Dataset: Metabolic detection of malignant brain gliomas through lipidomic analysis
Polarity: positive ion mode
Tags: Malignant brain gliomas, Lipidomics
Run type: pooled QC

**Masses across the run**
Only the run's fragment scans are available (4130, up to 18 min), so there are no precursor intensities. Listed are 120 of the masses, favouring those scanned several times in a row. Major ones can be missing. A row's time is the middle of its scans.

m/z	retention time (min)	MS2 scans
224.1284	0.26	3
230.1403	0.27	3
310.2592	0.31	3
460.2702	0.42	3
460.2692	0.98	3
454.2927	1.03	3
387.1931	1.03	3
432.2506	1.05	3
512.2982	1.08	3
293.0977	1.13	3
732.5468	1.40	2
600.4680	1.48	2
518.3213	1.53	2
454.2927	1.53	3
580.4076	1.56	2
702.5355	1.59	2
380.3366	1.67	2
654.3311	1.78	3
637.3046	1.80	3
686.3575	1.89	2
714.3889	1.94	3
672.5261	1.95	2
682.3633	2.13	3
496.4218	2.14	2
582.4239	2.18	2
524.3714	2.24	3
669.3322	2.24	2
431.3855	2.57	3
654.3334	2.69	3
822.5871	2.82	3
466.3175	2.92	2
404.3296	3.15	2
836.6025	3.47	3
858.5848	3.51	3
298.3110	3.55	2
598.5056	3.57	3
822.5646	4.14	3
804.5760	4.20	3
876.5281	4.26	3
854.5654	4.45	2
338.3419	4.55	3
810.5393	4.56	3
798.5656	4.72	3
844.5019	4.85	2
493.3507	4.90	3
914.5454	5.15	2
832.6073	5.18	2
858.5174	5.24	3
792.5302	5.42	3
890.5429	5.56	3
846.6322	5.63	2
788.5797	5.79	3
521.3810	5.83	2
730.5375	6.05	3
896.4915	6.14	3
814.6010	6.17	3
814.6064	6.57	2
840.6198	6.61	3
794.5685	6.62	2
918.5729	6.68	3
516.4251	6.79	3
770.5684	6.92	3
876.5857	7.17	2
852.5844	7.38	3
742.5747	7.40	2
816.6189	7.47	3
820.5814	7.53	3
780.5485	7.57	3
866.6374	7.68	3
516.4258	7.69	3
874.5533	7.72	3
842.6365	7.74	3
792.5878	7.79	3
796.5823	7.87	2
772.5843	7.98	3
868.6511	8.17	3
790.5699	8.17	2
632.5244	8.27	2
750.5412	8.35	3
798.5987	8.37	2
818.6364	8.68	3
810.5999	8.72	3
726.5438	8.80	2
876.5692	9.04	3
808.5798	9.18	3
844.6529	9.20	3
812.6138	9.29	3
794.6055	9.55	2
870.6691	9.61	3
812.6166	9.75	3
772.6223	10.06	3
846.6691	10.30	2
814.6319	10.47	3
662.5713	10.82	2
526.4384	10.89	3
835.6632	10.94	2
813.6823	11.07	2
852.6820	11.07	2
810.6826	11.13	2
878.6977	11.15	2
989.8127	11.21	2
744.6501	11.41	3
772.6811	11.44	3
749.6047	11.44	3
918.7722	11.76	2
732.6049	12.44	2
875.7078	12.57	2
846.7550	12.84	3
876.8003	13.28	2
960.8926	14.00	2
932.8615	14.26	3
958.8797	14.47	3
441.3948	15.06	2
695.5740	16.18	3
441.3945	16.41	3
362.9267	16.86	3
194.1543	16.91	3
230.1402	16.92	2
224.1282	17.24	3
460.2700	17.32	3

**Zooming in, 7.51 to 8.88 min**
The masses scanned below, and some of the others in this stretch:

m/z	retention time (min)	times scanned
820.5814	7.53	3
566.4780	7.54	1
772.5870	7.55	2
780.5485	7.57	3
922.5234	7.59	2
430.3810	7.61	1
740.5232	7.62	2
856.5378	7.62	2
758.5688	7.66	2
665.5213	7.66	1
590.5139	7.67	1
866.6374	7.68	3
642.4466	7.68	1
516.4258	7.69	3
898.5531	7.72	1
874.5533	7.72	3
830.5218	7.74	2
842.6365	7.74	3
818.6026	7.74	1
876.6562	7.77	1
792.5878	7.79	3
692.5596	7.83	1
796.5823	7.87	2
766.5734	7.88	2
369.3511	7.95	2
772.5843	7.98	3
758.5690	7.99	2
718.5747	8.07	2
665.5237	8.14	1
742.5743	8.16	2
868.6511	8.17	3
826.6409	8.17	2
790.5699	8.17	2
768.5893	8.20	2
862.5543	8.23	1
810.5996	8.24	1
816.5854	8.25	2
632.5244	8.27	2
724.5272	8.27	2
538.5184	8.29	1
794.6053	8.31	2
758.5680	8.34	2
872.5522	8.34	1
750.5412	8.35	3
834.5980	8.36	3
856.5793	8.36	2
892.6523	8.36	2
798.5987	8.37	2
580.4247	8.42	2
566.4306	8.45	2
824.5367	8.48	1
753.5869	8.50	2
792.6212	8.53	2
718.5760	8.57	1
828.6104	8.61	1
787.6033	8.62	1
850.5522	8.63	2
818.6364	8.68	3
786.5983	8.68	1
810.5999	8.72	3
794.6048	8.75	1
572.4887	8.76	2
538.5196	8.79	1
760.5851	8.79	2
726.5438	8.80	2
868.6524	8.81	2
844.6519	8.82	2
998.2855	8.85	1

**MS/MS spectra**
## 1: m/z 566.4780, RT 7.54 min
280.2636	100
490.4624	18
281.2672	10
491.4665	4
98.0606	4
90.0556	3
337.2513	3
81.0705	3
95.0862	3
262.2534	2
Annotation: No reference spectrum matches. Formula candidates: C34H64NO5+, score 0.75. Top candidate: [M+NH4]+ of C34H60O5. Under C34H64NO5+: peaks explained: 490.4624 C32H60NO2+, 280.2636 C18H34NO+.

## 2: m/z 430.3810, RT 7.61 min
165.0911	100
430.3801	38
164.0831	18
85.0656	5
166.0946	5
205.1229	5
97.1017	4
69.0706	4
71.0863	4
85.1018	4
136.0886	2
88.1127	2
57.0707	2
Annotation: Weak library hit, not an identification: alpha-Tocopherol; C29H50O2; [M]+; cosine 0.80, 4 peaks. Formula candidates: C27H48N3O+, score 0.17; C25H53NO2P+, score 0.09. Small ions: 85.0656 C5H9O+.

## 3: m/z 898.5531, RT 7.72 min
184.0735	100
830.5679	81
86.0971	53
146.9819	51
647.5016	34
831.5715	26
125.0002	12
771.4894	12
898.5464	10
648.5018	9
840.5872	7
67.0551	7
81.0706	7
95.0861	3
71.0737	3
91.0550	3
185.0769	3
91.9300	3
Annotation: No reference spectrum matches. No confident formula. Small ions: 86.0971 C5H12N+, 81.0706 C6H9+, 67.0551 C5H7+.

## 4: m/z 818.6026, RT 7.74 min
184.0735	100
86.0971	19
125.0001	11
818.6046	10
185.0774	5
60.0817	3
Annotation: [M+H]+ of PC O-40:7, C48H84NO7P (rule-based lipid annotation).
Peak formulas, by exact mass:
m/z 818.6046 C48H85NO7P+ precursor
m/z 184.0735 C5H15NO4P+
m/z 125.0001 C2H6O4P+
m/z 86.0971 C5H12N+

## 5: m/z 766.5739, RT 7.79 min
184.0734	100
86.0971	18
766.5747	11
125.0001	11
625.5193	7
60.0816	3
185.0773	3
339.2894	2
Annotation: Lipid: PC O-36:5 (C44H80NO7P, [M+H]+).
Peak formulas, by exact mass:
m/z 766.5747 C44H81NO7P+ precursor
m/z 184.0734 C5H15NO4P+
m/z 125.0001 C2H6O4P+
m/z 86.0971 C5H12N+

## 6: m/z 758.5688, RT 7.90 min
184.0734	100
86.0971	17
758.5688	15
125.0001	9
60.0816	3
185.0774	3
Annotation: Level 3: PC 34:2 | C42H80NO8P | [M+H]+.
Peak formulas, by exact mass:
m/z 758.5688 C42H81NO8P+ precursor
m/z 184.0734 C5H15NO4P+
m/z 125.0001 C2H6O4P+
m/z 86.0971 C5H12N+

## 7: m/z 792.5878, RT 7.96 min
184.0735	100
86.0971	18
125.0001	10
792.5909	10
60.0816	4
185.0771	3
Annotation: ether phosphatidylcholine; PC O-38:6; C46H82NO7P; [M+H]+. Sum composition; the individual chains are not resolved.
Peak formulas, by exact mass:
m/z 792.5909 C46H83NO7P+ precursor
m/z 184.0735 C5H15NO4P+
m/z 125.0001 C2H6O4P+
m/z 86.0971 C5H12N+

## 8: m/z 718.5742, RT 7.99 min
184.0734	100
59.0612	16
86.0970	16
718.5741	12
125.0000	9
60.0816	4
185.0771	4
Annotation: ether phosphatidylcholine; PC O-32:1; C40H80NO7P; [M+H]+.
Peak formulas, by exact mass:
m/z 718.5741 C40H81NO7P+ precursor
m/z 184.0734 C5H15NO4P+
m/z 125.0000 C2H6O4P+
m/z 86.0970 C5H12N+

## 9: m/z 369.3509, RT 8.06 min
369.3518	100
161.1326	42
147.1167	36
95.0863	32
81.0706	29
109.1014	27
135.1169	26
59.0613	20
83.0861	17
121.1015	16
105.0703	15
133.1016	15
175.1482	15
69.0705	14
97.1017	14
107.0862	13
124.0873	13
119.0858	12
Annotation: Composition C27H45+; not identified further. (p = 1.00). Class: Steroids and steroid derivatives.
Peak formulas, by exact mass:
m/z 369.3518 C27H45+ precursor
m/z 175.1482 C13H19+ loss of C14H26
m/z 161.1326 C12H17+
m/z 147.1167 C11H15+
m/z 135.1169 C10H15+
m/z 133.1016 C10H13+
m/z 121.1015 C9H13+
m/z 119.0858 C9H11+
m/z 109.1014 C8H13+
m/z 107.0862 C8H11+
m/z 105.0703 C8H9+
m/z 97.1017 C7H13+
m/z 95.0863 C7H11+
m/z 83.0861 C6H11+
m/z 81.0706 C6H9+
m/z 69.0705 C5H9+

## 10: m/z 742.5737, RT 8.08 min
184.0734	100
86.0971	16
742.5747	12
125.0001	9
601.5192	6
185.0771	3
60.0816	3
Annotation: ether phosphatidylcholine; PC O-34:3; C42H80NO7P; [M+H]+.
Peak formulas, by exact mass:
m/z 742.5747 C42H81NO7P+ precursor
m/z 601.5192 C39H69O4+
m/z 184.0734 C5H15NO4P+
m/z 125.0001 C2H6O4P+
m/z 86.0971 C5H12N+

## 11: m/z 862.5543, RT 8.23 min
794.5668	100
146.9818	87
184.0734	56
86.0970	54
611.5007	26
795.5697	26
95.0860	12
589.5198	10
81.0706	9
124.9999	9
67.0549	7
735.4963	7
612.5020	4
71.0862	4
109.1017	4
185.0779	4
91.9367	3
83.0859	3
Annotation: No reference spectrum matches. No confident formula. Small ions: 95.0860 C7H11+, 86.0970 C5H12N+, 81.0706 C6H9+, 67.0549 C5H7+.

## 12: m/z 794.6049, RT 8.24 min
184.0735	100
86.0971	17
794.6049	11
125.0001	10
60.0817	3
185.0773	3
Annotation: [M+H]+ of PC O-38:5, C46H84NO7P (rule-based lipid annotation).
Peak formulas, by exact mass:
m/z 794.6049 C46H85NO7P+ precursor
m/z 184.0735 C5H15NO4P+
m/z 125.0001 C2H6O4P+
m/z 86.0971 C5H12N+

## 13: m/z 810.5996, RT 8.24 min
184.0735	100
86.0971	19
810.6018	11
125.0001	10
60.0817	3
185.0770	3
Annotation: PC 38:4, C46H84NO8P, [M+H]+; phosphatidylcholine by its class-specific fragments.
Peak formulas, by exact mass:
m/z 810.6018 C46H85NO8P+ precursor
m/z 184.0735 C5H15NO4P+
m/z 125.0001 C2H6O4P+
m/z 86.0971 C5H12N+

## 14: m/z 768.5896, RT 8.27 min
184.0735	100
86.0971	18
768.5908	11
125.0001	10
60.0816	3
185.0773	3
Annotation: Level 3: PC O-36:4 | C44H82NO7P | [M+H]+.
Peak formulas, by exact mass:
m/z 768.5908 C44H83NO7P+ precursor
m/z 184.0735 C5H15NO4P+
m/z 125.0001 C2H6O4P+
m/z 86.0971 C5H12N+

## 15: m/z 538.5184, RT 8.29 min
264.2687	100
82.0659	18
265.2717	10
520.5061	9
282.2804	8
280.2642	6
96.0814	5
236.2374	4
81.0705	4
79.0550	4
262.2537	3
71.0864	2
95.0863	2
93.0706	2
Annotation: Lipid: Cer 18:1;O2/16:0 (C34H67NO3, [M+H]+).
Peak formulas, by exact mass:
m/z 282.2804 C18H36NO+
m/z 280.2642 C18H34NO+
m/z 264.2687 C18H34N+
m/z 236.2374 C16H30N+
m/z 96.0814 C6H10N+
m/z 82.0659 C5H8N+
m/z 81.0705 C6H9+

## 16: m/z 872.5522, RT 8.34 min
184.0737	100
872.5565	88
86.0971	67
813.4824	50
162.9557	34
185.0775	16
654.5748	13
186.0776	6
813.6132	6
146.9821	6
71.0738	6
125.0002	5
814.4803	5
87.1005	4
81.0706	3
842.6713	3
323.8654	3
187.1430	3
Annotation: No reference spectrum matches. No confident formula. Precursor loses C3H9N to 813.4824. Small ions: 86.0971 C5H12N+.

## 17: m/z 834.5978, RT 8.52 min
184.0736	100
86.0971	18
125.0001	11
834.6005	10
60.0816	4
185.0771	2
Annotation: PC 40:6, C48H84NO8P, [M+H]+; phosphatidylcholine by its class-specific fragments.
Peak formulas, by exact mass:
m/z 834.6005 C48H85NO8P+ precursor
m/z 184.0736 C5H15NO4P+
m/z 125.0001 C2H6O4P+
m/z 86.0971 C5H12N+

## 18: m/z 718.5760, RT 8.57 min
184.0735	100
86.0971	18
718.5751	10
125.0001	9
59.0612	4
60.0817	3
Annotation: ether phosphatidylcholine; PC O-32:1; C40H80NO7P; [M+H]+.
Peak formulas, by exact mass:
m/z 718.5751 C40H81NO7P+ precursor
m/z 184.0735 C5H15NO4P+
m/z 125.0001 C2H6O4P+
m/z 86.0971 C5H12N+

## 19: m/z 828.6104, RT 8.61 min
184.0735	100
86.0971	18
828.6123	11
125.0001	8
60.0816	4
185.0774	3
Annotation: Best ion formula, uncertain: C46H87NO9P+. This ion alone may not settle the call. (p = 0.53).
Peak formulas, by exact mass:
m/z 828.6123 C46H87NO9P+ precursor
m/z 184.0735 C5H15NO4P+
m/z 125.0001 C2H6O4P+
m/z 86.0971 C5H12N+
m/z 60.0816 C3H10N+

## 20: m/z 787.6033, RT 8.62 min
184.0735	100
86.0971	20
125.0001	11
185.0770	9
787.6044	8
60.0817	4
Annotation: Composition C44H85NO8P+; not identified further. (p = 0.95) Class: Glycerophospholipids. The selected precursor is its M+1 isotope peak.

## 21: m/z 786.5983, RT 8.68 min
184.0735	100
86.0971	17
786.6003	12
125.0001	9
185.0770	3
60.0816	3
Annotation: Level 3: PC 36:2 | C44H84NO8P | [M+H]+.
Peak formulas, by exact mass:
m/z 786.6003 C44H85NO8P+ precursor
m/z 184.0735 C5H15NO4P+
m/z 125.0001 C2H6O4P+
m/z 86.0971 C5H12N+

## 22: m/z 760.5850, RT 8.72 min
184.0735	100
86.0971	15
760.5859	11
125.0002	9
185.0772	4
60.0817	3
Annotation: Level 3: PC 34:1 | C42H82NO8P | [M+H]+.
Peak formulas, by exact mass:
m/z 760.5859 C42H83NO8P+ precursor
m/z 184.0735 C5H15NO4P+
m/z 125.0002 C2H6O4P+
m/z 86.0971 C5H12N+

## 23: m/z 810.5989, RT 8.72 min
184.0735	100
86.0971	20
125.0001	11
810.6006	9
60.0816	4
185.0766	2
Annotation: phosphatidylcholine; PC 38:4; C46H84NO8P; [M+H]+.
Peak formulas, by exact mass:
m/z 810.6006 C46H85NO8P+ precursor
m/z 184.0735 C5H15NO4P+
m/z 125.0001 C2H6O4P+
m/z 86.0971 C5H12N+
m/z 60.0816 C3H10N+

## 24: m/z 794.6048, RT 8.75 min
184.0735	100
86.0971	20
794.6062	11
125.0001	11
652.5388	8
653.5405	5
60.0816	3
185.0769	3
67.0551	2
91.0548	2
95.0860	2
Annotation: ether phosphatidylcholine; PC O-38:5; C46H84NO7P; [M+H]+.
Peak formulas, by exact mass:
m/z 794.6062 C46H85NO7P+ precursor
m/z 184.0735 C5H15NO4P+
m/z 125.0001 C2H6O4P+
m/z 86.0971 C5H12N+

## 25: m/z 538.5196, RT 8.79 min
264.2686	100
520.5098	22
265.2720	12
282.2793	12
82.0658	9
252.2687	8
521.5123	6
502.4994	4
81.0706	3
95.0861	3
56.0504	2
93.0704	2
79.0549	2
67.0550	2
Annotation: Cer 18:1;O2/16:0, C34H67NO3, [M+H]+; ceramide by its class-specific fragments. Double-bond positions are not determined.
Peak formulas, by exact mass:
m/z 520.5098 C34H66NO2+ loss of H2O
m/z 502.4994 C34H64NO+ loss of 2 H2O
m/z 282.2793 C18H36NO+
m/z 264.2686 C18H34N+
m/z 252.2687 C17H34N+
m/z 82.0658 C5H8N+

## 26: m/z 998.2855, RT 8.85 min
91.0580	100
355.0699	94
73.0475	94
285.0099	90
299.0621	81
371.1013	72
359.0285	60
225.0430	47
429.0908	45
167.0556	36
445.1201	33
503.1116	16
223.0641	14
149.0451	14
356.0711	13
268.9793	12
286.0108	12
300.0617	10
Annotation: Reads as siloxane background ion. (p = 0.95)

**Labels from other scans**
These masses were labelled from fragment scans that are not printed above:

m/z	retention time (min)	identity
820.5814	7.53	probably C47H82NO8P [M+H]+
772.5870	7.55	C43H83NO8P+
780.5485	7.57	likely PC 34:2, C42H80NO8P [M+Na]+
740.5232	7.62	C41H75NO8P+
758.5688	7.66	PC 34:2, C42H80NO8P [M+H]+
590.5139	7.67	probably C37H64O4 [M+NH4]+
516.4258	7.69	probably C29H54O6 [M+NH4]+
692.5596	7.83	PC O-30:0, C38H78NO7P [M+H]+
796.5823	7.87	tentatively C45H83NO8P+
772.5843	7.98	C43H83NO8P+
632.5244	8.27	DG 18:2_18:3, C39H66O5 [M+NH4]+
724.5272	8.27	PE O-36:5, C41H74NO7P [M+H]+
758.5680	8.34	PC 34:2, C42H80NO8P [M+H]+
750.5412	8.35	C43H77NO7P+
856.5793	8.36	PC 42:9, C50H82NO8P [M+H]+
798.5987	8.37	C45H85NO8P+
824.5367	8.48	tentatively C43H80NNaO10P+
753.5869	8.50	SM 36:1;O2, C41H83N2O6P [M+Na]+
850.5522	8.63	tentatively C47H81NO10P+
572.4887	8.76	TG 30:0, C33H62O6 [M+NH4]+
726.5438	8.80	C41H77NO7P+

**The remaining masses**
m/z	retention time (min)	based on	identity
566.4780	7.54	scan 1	unknown
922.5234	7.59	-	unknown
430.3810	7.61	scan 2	unknown
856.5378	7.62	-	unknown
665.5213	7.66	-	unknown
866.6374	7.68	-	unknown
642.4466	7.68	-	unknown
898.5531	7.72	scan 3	unknown
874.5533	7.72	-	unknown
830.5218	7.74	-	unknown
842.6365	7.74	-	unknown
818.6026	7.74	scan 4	PC O-40:7, C48H84NO7P [M+H]+
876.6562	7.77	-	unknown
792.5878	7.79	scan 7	PC O-38:6, C46H82NO7P [M+H]+
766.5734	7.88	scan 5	PC O-36:5, C44H80NO7P [M+H]+
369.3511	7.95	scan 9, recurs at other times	C27H45+ (perhaps background, or a peak's tail)
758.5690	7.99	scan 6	PC 34:2, C42H80NO8P [M+H]+
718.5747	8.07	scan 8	PC O-32:1, C40H80NO7P [M+H]+
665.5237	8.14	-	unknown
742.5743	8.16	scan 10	PC O-34:3, C42H80NO7P [M+H]+
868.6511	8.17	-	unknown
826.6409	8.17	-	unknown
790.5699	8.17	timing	probably [M+Na]+ of the molecule that gives 768.5893 (PC O-36:4)
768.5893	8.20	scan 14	PC O-36:4, C44H82NO7P [M+H]+
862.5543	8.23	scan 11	unknown
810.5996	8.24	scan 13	PC 38:4, C46H84NO8P [M+H]+
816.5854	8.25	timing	probably [M+Na]+ of the molecule that gives 794.6053 (PC O-38:5)
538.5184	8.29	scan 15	Cer 18:1;O2/16:0, C34H67NO3 [M+H]+
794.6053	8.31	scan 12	PC O-38:5, C46H84NO7P [M+H]+
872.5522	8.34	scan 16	unknown
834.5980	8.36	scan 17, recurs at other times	PC 40:6, C48H84NO8P [M+H]+ (perhaps background, or a peak's tail)
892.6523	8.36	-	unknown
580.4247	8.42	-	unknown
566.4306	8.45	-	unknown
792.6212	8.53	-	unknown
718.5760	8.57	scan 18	PC O-32:1, C40H80NO7P [M+H]+
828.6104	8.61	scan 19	tentatively C46H87NO9P+
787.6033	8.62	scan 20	perhaps an isotope peak of C44H85NO8P+
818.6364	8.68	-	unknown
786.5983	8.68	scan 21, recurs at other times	PC 36:2, C44H84NO8P [M+H]+ (perhaps background, or a peak's tail)
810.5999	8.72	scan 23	PC 38:4, C46H84NO8P [M+H]+
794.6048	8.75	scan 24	PC O-38:5, C46H84NO7P [M+H]+
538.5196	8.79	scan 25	Cer 18:1;O2/16:0, C34H67NO3 [M+H]+
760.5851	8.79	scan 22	PC 34:1, C42H82NO8P [M+H]+
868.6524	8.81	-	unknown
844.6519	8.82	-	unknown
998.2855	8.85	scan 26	probably a siloxane background ion

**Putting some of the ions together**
- At 8.20 min, 2 masses probably come from one molecule, PC O-36:4 (C44H82NO7P): 768.5893 [M+H]+ and 790.5699 [M+Na]+.
- At 8.31 min, 2 masses probably come from one molecule, PC O-38:5 (C46H84NO7P): 794.6053 [M+H]+ and 816.5854 [M+Na]+.